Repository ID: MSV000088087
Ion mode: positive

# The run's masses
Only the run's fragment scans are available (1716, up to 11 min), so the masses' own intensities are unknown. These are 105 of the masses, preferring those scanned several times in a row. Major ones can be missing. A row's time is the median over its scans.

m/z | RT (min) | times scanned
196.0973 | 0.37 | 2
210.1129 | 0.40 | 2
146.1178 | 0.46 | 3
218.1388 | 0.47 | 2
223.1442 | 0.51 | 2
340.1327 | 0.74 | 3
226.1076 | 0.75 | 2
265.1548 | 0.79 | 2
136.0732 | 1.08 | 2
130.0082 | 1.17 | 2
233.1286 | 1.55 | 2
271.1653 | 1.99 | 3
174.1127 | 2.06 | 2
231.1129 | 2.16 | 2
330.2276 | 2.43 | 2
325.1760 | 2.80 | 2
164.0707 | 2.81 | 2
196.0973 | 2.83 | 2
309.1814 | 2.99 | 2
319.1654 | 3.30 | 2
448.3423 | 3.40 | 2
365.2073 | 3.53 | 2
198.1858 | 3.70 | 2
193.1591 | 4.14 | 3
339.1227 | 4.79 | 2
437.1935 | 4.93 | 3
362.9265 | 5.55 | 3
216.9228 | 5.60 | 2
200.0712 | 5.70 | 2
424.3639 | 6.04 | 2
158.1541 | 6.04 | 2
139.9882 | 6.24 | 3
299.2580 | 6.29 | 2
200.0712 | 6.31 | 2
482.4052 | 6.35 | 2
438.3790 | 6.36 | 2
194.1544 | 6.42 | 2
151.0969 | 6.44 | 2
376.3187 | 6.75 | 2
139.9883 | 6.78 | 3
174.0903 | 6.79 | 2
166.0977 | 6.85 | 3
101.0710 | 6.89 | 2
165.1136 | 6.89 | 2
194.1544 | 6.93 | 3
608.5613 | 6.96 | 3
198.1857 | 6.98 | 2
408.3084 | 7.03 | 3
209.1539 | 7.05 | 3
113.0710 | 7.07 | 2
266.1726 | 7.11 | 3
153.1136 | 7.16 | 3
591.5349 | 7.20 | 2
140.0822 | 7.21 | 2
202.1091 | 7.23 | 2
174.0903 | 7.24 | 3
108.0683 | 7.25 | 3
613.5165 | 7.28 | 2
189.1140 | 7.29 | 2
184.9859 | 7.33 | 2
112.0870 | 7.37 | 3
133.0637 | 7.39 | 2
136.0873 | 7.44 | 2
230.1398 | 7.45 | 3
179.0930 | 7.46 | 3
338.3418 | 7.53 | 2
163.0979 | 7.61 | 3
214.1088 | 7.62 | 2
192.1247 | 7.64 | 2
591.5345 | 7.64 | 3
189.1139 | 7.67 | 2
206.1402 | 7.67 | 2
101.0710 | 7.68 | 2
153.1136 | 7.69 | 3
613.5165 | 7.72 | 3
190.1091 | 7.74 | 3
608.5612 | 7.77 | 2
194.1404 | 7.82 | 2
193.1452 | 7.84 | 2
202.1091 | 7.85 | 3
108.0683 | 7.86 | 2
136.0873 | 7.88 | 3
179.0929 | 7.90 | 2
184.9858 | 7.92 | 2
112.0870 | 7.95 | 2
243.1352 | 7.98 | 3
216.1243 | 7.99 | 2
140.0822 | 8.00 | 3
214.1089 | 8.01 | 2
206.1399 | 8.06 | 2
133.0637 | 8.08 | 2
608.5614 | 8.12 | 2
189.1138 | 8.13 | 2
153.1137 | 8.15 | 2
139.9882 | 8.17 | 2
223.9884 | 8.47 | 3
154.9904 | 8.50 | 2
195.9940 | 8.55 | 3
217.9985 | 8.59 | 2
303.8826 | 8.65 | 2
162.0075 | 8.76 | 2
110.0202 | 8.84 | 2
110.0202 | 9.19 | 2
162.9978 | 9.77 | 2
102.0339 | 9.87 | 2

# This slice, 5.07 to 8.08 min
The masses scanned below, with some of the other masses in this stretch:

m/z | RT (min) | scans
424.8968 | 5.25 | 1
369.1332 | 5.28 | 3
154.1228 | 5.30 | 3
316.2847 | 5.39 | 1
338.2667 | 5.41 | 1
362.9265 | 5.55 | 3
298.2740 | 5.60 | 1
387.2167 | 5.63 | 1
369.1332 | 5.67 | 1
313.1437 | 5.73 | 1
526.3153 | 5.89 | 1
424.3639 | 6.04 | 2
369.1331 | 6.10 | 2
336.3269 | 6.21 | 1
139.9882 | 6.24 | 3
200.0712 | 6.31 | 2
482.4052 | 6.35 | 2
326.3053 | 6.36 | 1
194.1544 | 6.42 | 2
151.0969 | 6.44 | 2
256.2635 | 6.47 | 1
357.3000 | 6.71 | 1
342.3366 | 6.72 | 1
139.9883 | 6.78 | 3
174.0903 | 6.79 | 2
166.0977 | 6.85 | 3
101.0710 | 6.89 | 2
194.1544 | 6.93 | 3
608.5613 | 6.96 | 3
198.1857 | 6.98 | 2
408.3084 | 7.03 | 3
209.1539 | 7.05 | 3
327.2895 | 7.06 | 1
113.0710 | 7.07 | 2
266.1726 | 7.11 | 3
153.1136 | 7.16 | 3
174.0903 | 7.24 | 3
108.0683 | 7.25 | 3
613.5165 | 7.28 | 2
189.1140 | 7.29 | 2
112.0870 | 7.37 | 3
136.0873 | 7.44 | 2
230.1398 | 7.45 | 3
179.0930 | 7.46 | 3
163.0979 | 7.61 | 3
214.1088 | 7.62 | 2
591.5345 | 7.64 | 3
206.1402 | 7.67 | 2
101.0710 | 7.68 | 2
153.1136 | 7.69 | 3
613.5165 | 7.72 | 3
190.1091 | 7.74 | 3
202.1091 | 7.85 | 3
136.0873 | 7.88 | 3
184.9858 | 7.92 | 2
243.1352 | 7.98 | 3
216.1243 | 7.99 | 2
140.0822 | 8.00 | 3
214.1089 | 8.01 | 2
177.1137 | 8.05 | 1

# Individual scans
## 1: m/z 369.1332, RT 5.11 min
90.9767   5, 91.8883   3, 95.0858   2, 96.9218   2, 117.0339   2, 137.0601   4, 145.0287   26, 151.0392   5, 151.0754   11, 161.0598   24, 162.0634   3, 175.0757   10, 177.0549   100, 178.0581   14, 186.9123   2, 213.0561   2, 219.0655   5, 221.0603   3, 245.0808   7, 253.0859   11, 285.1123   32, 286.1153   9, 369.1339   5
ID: Putatively curcumin (C21H20O6, [M+H]+): COc1cc(C=CC(=O)CC(=O)C=Cc2ccc(O)c(OC)c2)ccc1O Ambiguous: COc1cc(C=CC(=O)C=C(O)C=Cc2ccc(O)c(OC)c2)ccc1O fits too. Belongs to Phenylpropanoids and polyketides > Diarylheptanoids.
Peak formulas, by exact mass: 369.1339: precursor; 285.1123: C17H17O4+; 253.0859: C16H13O3+; 245.0808: C14H13O4+; 219.0655: C12H11O4+; 177.0549: C10H9O3+; 175.0757: C11H11O2+; 161.0598: C10H9O2+; 151.0754: C9H11O2+; 151.0392: C8H7O3+; 145.0287: C9H5O2+; 137.0601: C8H9O2+

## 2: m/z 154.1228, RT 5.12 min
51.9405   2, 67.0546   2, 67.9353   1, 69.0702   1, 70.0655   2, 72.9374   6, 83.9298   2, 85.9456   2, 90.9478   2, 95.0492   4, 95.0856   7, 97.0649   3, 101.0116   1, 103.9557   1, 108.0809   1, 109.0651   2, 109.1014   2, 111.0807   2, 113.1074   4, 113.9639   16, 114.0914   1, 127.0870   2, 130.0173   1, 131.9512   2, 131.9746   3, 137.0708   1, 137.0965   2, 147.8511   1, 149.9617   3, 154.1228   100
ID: Tentative composition C9H16NO+.

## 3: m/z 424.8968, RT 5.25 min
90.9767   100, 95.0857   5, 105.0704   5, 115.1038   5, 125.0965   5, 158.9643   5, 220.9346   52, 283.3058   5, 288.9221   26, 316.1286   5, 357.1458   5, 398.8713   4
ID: Low-mass fragments fit 125.0965 C8H13O+, 95.0857 C7H11+.

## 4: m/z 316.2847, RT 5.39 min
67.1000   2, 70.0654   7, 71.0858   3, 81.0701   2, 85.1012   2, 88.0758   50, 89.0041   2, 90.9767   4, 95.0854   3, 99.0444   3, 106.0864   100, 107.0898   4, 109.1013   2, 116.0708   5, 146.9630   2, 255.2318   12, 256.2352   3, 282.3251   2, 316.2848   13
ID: [M+H]+ of C18H37NO3; probably N,N-bis(2-hydroxyethyl)tetradecanamide, CCCCCCCCCCCCCC(=O)N(CCO)CCO or a near isomer. Class: Fatty Acyls.
Peak formulas, by exact mass: 316.2848: precursor; 255.2318: C16H31O2+; 116.0708: C5H10NO2+; 106.0864: C4H12NO2+; 88.0758: C4H10NO+; 70.0654: C4H8N+

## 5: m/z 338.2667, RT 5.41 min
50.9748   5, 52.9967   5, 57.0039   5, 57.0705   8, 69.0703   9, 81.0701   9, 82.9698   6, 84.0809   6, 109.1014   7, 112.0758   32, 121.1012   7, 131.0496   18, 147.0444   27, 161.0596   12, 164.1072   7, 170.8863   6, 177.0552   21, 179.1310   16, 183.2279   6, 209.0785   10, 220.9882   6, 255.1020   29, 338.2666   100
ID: Appears at about the same time as scan 4, and together they fit one molecule, C18H37NO3, as [M+H]+ there and [M+Na]+ here. So this ion is probably C18H37NNaO3+.

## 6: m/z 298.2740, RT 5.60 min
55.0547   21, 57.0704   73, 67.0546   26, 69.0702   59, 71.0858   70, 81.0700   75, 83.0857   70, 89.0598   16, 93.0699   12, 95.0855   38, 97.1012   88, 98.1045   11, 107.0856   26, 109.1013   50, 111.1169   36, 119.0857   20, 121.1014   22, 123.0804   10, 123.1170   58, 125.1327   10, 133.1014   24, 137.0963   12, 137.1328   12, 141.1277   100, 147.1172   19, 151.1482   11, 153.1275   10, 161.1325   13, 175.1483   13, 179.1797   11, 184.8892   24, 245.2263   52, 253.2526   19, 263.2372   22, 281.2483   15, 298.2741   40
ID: Ion formula C18H36NO2+; adduct and structure open. Class: Fatty Acyls.
Peak formulas, by exact mass: 298.2741: precursor; 281.2483: C18H33O2+; 263.2372: C18H31O+; 253.2526: C17H33O+; 245.2263: C18H29+; 179.1797: C13H23+; 161.1325: C12H17+; 153.1275: C10H17O+; 151.1482: C11H19+; 147.1172: C11H15+; 141.1277: C9H17O+; 137.1328: C10H17+; 137.0963: C9H13O+; 133.1014: C10H13+; 125.1327: C9H17+; 123.1170: C9H15+; 123.0804: C8H11O+; 121.1014: C9H13+; 119.0857: C9H11+; 111.1169: C8H15+; 109.1013: C8H13+; 107.0856: C8H11+; 97.1012: C7H13+; 95.0855: C7H11+; 93.0699: C7H9+; 83.0857: C6H11+; 81.0700: C6H9+; 71.0858: C5H11+; 69.0702: C5H9+; 67.0546: C5H7+; 57.0704: C4H9+; 55.0547: C4H7+

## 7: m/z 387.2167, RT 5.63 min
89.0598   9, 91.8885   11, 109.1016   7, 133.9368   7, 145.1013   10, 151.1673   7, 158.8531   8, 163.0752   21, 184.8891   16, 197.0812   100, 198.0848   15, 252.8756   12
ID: Tentative composition C23H31O5+.
Peak formulas, by exact mass: 197.0812: C10H13O4+; 163.0752: C10H11O2+; 145.1013: C11H13+; 109.1016: C8H13+
Structure candidates for C23H30O5 [M+H]+, most likely first: 7% Ankaflavin, CC=CC1=CC2=C(CO1)C(=O)C1(C)OC(=O)C(C(=O)CCCCCCC)C1C2; 4% Methyl dodonate A acetate, COC(=O)C12C=CC(OC(C)=O)C3C(C)(CCc4ccoc4)C(C)CCC31C2; 4% C=CCOCCc1c(CCCc2ccccc2)c(O)c(OC)c(OC)c1OC; 85% not listed

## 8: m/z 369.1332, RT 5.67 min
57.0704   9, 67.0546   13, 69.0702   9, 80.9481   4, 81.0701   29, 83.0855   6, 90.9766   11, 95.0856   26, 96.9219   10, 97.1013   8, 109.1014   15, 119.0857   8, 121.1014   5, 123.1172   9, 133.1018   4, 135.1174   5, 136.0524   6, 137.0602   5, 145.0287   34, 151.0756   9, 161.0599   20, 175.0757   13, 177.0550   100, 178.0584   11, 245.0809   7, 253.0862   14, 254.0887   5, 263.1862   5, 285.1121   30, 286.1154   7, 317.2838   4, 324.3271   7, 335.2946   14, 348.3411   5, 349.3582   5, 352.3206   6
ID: [M+H]+ of C21H20O6; best candidate, uncertain: curcumin, COc1cc(C=CC(=O)CC(=O)C=Cc2ccc(O)c(OC)c2)ccc1O. Class: Diarylheptanoids.
Peak formulas, by exact mass: 285.1121: C17H17O4+; 253.0862: C16H13O3+; 245.0809: C14H13O4+; 177.0550: C10H9O3+; 175.0757: C11H11O2+; 161.0599: C10H9O2+; 151.0756: C9H11O2+; 145.0287: C9H5O2+; 137.0602: C8H9O2+; 135.1174: C10H15+; 133.1018: C10H13+; 123.1172: C9H15+; 121.1014: C9H13+; 119.0857: C9H11+; 109.1014: C8H13+; 97.1013: C7H13+; 95.0856: C7H11+; 83.0855: C6H11+; 81.0701: C6H9+; 69.0702: C5H9+; 67.0546: C5H7+; 57.0704: C4H9+
Structure candidates for C21H20O6 [M+H]+, most likely first: 54% curcumin, COc1cc(C=CC(=O)CC(=O)C=Cc2ccc(O)c(OC)c2)ccc1O; 22% COc1ccc(C=CC(=O)CC(=O)C=Cc2cccc(O)c2OC)cc1O; 24% not listed

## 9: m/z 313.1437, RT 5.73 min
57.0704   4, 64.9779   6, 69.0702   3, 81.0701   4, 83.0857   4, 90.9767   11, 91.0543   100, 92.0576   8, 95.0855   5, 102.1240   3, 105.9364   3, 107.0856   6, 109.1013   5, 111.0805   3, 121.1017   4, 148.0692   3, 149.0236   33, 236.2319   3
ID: [M+H]+ of C19H20O4: Benzyl butyl phthalate, CCCCOC(=O)c1ccccc1C(=O)OCc1ccccc1, or an isomer much like it. Class: Benzene and substituted derivatives.
Peak formulas, by exact mass: 149.0236: C8H5O3+; 109.1013: C8H13+; 107.0856: C8H11+; 95.0855: C7H11+; 91.0543: C7H7+; 57.0704: C4H9+

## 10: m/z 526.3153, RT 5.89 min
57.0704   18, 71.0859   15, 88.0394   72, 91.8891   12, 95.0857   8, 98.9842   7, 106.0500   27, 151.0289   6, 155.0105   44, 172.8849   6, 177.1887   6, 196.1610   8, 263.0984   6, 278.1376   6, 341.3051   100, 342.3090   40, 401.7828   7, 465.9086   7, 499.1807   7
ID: A weak lead: LPS 18:0, C24H48NO9P, [M+H]+.
Peak formulas, by exact mass: 341.3051: C21H41O3+; 155.0105: C3H8O5P+; 106.0500: C3H8NO3+; 98.9842: H4O4P+; 95.0857: C7H11+; 88.0394: C3H6NO2+; 71.0859: C5H11+; 57.0704: C4H9+

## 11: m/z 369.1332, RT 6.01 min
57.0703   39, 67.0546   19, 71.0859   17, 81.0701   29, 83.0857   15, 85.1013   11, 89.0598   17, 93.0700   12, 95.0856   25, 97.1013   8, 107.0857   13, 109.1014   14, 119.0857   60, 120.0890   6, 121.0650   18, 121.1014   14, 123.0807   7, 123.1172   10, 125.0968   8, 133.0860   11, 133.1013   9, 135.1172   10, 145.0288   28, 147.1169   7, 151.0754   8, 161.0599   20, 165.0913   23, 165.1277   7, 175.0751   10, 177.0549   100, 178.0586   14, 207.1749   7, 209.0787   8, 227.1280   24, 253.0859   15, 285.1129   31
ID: Ion C21H21O6+, likely [M+H]+ of C21H20O6; structure open.
Peak formulas, by exact mass: 285.1129: C17H17O4+; 253.0859: C16H13O3+; 177.0549: C10H9O3+; 175.0751: C11H11O2+; 165.0913: C10H13O2+; 161.0599: C10H9O2+; 151.0754: C9H11O2+; 147.1169: C11H15+; 145.0288: C9H5O2+; 135.1172: C10H15+; 133.1013: C10H13+; 125.0968: C8H13O+; 123.1172: C9H15+; 123.0807: C8H11O+; 121.1014: C9H13+; 121.0650: C8H9O+; 119.0857: C9H11+; 109.1014: C8H13+; 107.0857: C8H11+; 97.1013: C7H13+; 95.0856: C7H11+; 93.0700: C7H9+; 85.1013: C6H13+; 83.0857: C6H11+; 81.0701: C6H9+; 71.0859: C5H11+; 67.0546: C5H7+; 57.0703: C4H9+
Structure candidates for C21H20O6 [M+H]+, most likely first: 14% curcumin, COc1cc(C=CC(=O)CC(=O)C=Cc2ccc(O)c(OC)c2)ccc1O; 3% COc1ccc(C=CC(=O)CC(=O)C=Cc2cccc(OC)c2O)cc1O; 3% COc1ccc(C=CC(=O)CC(=O)C=Cc2cccc(O)c2OC)cc1O; 80% not listed

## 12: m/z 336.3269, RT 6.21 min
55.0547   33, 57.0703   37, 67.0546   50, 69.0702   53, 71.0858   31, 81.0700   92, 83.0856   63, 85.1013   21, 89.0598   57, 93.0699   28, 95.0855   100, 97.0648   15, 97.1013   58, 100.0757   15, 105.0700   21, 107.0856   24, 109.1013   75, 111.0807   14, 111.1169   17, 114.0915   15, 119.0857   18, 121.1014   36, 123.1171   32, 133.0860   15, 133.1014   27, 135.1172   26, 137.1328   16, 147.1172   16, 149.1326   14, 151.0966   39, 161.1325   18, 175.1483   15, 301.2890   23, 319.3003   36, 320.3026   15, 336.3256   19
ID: Ion C22H42NO+, likely [M+H]+ of C22H41NO; structure open.
Peak formulas, by exact mass: 336.3256: precursor; 319.3003: C22H39O+; 301.2890: C22H37+; 175.1483: C13H19+; 161.1325: C12H17+; 149.1326: C11H17+; 147.1172: C11H15+; 137.1328: C10H17+; 135.1172: C10H15+; 133.1014: C10H13+; 123.1171: C9H15+; 121.1014: C9H13+; 119.0857: C9H11+; 114.0915: C6H12NO+; 111.1169: C8H15+; 111.0807: C7H11O+; 109.1013: C8H13+; 107.0856: C8H11+; 105.0700: C8H9+; 100.0757: C5H10NO+; 97.1013: C7H13+; 97.0648: C6H9O+; 95.0855: C7H11+; 93.0699: C7H9+; 85.1013: C6H13+; 83.0856: C6H11+; 81.0700: C6H9+; 71.0858: C5H11+; 69.0702: C5H9+; 67.0546: C5H7+; 57.0703: C4H9+; 55.0547: C4H7+

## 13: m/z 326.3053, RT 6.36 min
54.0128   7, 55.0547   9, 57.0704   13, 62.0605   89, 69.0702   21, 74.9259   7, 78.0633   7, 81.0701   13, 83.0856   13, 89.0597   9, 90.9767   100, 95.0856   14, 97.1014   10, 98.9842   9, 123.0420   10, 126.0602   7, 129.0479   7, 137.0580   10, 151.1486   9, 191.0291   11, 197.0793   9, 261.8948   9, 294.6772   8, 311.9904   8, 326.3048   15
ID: Level 3: NAE 18:1 | C20H39NO2 | [M+H]+. Double-bond position and branching are not determined.
Peak formulas, by exact mass: 326.3048: precursor; 151.1486: C11H19+; 97.1014: C7H13+; 95.0856: C7H11+; 83.0856: C6H11+; 81.0701: C6H9+; 69.0702: C5H9+; 62.0605: C2H8NO+; 57.0704: C4H9+; 55.0547: C4H7+

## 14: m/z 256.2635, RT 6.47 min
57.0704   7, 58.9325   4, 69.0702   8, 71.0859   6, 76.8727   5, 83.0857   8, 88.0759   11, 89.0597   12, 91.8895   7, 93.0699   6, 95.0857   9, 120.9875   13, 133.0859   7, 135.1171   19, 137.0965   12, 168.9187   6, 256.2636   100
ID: Ion formula C16H34NO+; adduct and structure open.
Peak formulas, by exact mass: 256.2636: precursor; 135.1171: C10H15+; 95.0857: C7H11+; 93.0699: C7H9+; 88.0759: C4H10NO+; 83.0857: C6H11+; 71.0859: C5H11+; 69.0702: C5H9+; 57.0704: C4H9+
Structure candidates for C16H33NO [M+H]+, most likely first: 25% Palmitamide, CCCCCCCCCCCCCCCC(N)=O; 75% not listed

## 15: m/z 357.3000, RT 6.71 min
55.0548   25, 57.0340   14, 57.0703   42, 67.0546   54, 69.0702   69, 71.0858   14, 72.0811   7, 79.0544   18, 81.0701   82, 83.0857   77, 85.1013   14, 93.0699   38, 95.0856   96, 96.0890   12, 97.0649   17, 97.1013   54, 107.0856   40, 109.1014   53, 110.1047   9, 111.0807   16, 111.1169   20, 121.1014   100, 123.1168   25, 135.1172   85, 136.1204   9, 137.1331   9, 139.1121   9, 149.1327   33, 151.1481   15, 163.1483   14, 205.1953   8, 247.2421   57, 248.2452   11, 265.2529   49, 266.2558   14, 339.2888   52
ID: [M+H]+ of MG 18:1, C21H40O4.
Peak formulas, by exact mass: 265.2529: C18H33O+; 247.2421: C18H31+; 163.1483: C12H19+; 151.1481: C11H19+; 149.1327: C11H17+; 139.1121: C9H15O+; 137.1331: C10H17+; 135.1172: C10H15+; 123.1168: C9H15+; 121.1014: C9H13+; 111.1169: C8H15+; 111.0807: C7H11O+; 109.1014: C8H13+; 107.0856: C8H11+; 97.1013: C7H13+; 97.0649: C6H9O+; 95.0856: C7H11+; 93.0699: C7H9+; 85.1013: C6H13+; 83.0857: C6H11+; 81.0701: C6H9+; 79.0544: C6H7+; 71.0858: C5H11+; 69.0702: C5H9+; 67.0546: C5H7+; 57.0703: C4H9+; 57.0340: C3H5O+; 55.0548: C4H7+

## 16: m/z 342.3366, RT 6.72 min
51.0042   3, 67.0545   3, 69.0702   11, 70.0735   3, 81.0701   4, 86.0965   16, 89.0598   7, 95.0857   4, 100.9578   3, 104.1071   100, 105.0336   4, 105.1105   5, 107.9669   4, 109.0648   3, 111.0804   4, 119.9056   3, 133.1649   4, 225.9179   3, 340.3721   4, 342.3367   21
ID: Ion C21H44NO2+, likely [M+H]+ of C21H43NO2; structure open.
Peak formulas, by exact mass: 342.3367: precursor; 111.0804: C7H11O+; 104.1071: C5H14NO+; 86.0965: C5H12N+; 81.0701: C6H9+; 69.0702: C5H9+

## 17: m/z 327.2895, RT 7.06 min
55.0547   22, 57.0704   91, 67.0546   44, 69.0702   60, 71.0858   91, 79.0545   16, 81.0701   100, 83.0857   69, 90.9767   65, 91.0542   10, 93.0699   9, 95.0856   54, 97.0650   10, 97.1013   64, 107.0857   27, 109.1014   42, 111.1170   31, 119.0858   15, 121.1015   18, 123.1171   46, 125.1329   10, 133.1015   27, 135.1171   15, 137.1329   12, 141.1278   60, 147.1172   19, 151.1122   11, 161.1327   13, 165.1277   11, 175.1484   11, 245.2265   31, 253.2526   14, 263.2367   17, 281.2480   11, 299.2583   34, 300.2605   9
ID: Ion formula C20H39O3+; adduct and structure open.
Peak formulas, by exact mass: 299.2583: C18H35O3+; 281.2480: C18H33O2+; 263.2367: C18H31O+; 253.2526: C17H33O+; 245.2265: C18H29+; 175.1484: C13H19+; 165.1277: C11H17O+; 161.1327: C12H17+; 151.1122: C10H15O+; 147.1172: C11H15+; 141.1278: C9H17O+; 137.1329: C10H17+; 135.1171: C10H15+; 133.1015: C10H13+; 125.1329: C9H17+; 123.1171: C9H15+; 121.1015: C9H13+; 119.0858: C9H11+; 111.1170: C8H15+; 109.1014: C8H13+; 107.0857: C8H11+; 97.1013: C7H13+; 97.0650: C6H9O+; 95.0856: C7H11+; 93.0699: C7H9+; 91.0542: C7H7+; 83.0857: C6H11+; 81.0701: C6H9+; 79.0545: C6H7+; 71.0858: C5H11+; 69.0702: C5H9+; 67.0546: C5H7+; 57.0704: C4H9+; 55.0547: C4H7+

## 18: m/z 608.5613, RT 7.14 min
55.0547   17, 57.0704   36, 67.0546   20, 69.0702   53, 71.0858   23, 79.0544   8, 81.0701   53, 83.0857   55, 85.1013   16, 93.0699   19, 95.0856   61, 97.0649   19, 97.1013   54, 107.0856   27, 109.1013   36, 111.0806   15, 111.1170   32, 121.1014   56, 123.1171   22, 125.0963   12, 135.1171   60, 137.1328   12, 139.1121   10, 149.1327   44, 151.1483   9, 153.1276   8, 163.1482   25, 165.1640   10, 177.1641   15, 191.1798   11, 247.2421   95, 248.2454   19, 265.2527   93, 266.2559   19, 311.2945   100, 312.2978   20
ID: Ion formula C38H74NO4+; adduct and structure open.
Peak formulas, by exact mass: 311.2945: C20H39O2+; 265.2527: C18H33O+; 247.2421: C18H31+; 191.1798: C14H23+; 177.1641: C13H21+; 165.1640: C12H21+; 163.1482: C12H19+; 153.1276: C10H17O+; 151.1483: C11H19+; 149.1327: C11H17+; 139.1121: C9H15O+; 137.1328: C10H17+; 135.1171: C10H15+; 125.0963: C8H13O+; 123.1171: C9H15+; 121.1014: C9H13+; 111.1170: C8H15+; 111.0806: C7H11O+; 109.1013: C8H13+; 107.0856: C8H11+; 97.1013: C7H13+; 97.0649: C6H9O+; 95.0856: C7H11+; 93.0699: C7H9+; 85.1013: C6H13+; 83.0857: C6H11+; 81.0701: C6H9+; 79.0544: C6H7+; 71.0858: C5H11+; 69.0702: C5H9+; 67.0546: C5H7+; 57.0704: C4H9+; 55.0547: C4H7+

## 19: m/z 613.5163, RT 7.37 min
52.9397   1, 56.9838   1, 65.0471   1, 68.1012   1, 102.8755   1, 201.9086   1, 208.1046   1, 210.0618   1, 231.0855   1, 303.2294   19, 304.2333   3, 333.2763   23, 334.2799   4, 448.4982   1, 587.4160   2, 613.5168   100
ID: Ion C38H70NaO4+, likely [M+Na]+ of C38H70O4; structure open. Another ion of the same compound would help confirm this.
Peak formulas, by exact mass: 613.5168: precursor; 333.2763: C20H38NaO2+; 303.2294: C18H32NaO2+

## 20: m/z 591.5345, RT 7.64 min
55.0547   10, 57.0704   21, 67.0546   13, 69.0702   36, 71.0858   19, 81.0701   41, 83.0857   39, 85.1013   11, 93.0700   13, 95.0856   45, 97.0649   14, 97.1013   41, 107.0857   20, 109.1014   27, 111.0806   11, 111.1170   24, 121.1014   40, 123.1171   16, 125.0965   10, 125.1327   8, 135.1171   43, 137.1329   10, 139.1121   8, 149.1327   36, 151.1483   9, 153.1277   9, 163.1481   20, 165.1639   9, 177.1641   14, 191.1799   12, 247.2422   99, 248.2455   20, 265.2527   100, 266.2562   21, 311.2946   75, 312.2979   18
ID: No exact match. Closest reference: DG 34:1 ([M+H-H2O]+ 577.5190), shifted by +14.0157 (+CH2). (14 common, 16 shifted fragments) That gives C38H71O4+. The scaffold is a hypothesis.
Peak formulas, by exact mass: 265.2527: C18H33O+; 247.2422: C18H31+; 191.1799: C14H23+; 177.1641: C13H21+; 165.1639: C12H21+; 163.1481: C12H19+; 151.1483: C11H19+; 149.1327: C11H17+; 137.1329: C10H17+; 135.1171: C10H15+; 125.1327: C9H17+; 125.0965: C8H13O+; 123.1171: C9H15+; 121.1014: C9H13+; 111.1170: C8H15+; 111.0806: C7H11O+; 109.1014: C8H13+; 107.0857: C8H11+; 97.1013: C7H13+; 95.0856: C7H11+; 93.0700: C7H9+; 85.1013: C6H13+; 83.0857: C6H11+; 81.0701: C6H9+; 71.0858: C5H11+; 69.0702: C5H9+; 67.0546: C5H7+; 57.0704: C4H9+; 55.0547: C4H7+

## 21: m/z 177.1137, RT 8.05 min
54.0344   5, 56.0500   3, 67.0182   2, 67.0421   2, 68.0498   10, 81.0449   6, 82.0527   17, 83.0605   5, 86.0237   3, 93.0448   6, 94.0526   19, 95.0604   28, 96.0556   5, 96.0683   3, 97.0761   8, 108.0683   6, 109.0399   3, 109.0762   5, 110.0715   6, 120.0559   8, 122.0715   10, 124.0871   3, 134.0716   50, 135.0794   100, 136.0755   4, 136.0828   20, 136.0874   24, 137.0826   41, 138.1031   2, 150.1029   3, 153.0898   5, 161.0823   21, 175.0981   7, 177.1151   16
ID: Ion formula C9H13N4+; adduct and structure open. Another ion of the same compound would help confirm this.
Peak formulas, by exact mass: 177.1151: precursor; 161.0823: C8H9N4+; 137.0826: C6H9N4+; 136.0874: C7H10N3+; 135.0794: C7H9N3+•; 134.0716: C7H8N3+; 122.0715: C6H8N3+; 120.0559: C6H6N3+; 110.0715: C5H8N3+; 109.0762: C6H9N2+; 97.0761: C5H9N2+; 95.0604: C5H7N2+; 94.0526: C5H6N2+•; 93.0448: C5H5N2+; 83.0605: C4H7N2+; 81.0449: C4H5N2+; 68.0498: C4H6N+; 54.0344: C3H4N+

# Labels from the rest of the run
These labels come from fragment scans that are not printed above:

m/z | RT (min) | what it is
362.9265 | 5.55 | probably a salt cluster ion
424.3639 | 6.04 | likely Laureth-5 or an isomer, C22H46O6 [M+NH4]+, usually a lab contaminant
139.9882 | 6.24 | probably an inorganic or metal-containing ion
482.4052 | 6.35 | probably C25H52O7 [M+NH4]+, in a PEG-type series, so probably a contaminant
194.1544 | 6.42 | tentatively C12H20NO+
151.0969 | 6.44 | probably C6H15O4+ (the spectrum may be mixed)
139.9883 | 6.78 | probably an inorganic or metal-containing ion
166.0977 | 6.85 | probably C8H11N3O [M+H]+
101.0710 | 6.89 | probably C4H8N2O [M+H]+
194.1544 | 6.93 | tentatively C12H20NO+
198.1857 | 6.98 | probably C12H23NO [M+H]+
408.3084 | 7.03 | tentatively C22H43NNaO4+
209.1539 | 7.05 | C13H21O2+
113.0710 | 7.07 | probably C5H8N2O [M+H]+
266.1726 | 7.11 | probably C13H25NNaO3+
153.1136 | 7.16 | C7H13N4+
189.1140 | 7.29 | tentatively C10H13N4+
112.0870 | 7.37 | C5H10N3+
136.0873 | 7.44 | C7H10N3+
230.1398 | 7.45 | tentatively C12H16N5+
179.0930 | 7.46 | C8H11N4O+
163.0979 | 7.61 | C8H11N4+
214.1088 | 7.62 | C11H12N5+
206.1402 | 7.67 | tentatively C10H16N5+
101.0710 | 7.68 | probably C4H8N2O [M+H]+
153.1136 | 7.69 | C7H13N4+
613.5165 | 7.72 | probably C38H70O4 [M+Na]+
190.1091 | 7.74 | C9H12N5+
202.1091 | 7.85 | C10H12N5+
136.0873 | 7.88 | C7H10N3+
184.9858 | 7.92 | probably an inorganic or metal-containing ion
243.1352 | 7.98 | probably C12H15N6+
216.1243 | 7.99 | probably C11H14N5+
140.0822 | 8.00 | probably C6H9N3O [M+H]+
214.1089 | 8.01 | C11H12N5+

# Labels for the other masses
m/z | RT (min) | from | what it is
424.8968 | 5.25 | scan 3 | no label
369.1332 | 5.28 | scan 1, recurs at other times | putatively curcumin or an isomer, C21H20O6 [M+H]+ (perhaps background, or a peak's tail)
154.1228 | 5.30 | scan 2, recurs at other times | tentatively C9H16NO+ (perhaps background, or a peak's tail)
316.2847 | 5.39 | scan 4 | likely N,N-bis(2-hydroxyethyl)tetradecanamide or an isomer, C18H37NO3 [M+H]+, usually a lab contaminant
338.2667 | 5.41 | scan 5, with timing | probably [M+Na]+ of the molecule that gives 316.2847 (likely N,N-bis(2-hydroxyethyl)tetradecanamide or an isomer), usually a lab contaminant
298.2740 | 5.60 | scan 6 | C18H36NO2+
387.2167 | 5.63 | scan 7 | tentatively C23H31O5+
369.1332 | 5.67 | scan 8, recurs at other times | tentatively curcumin, C21H20O6 [M+H]+ (perhaps background, or a peak's tail)
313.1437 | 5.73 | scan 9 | Benzyl butyl phthalate or an isomer, C19H20O4 [M+H]+, usually a lab contaminant
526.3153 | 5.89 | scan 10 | tentatively LPS 18:0, C24H48NO9P [M+H]+
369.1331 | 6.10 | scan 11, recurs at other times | probably C21H20O6 [M+H]+ (perhaps background, or a peak's tail)
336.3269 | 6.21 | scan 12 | probably C22H41NO [M+H]+
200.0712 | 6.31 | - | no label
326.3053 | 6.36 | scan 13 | NAE 18:1, C20H39NO2 [M+H]+
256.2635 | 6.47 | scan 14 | C16H34NO+
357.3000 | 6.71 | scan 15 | MG 18:1, C21H40O4 [M+H]+
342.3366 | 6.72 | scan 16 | probably C21H43NO2 [M+H]+
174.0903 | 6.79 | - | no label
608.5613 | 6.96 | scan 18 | C38H74NO4+
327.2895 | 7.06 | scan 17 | C20H39O3+
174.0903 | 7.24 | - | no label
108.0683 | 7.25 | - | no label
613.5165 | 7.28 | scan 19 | probably C38H70O4 [M+Na]+
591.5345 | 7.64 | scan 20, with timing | probably [M+H]+ of the molecule that gives 613.5165 (C38H70O4)
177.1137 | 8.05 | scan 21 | probably C9H13N4+

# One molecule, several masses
- At 5.39 min, 2 masses probably come from one molecule, likely N,N-bis(2-hydroxyethyl)tetradecanamide or an isomer (C18H37NO3), usually a lab contaminant: 316.2847 [M+H]+ and 338.2667 [M+Na]+.
- At 7.72 min, 2 masses probably come from one molecule, C38H70O4: 613.5165 [M+Na]+ and 591.5345 [M+H]+.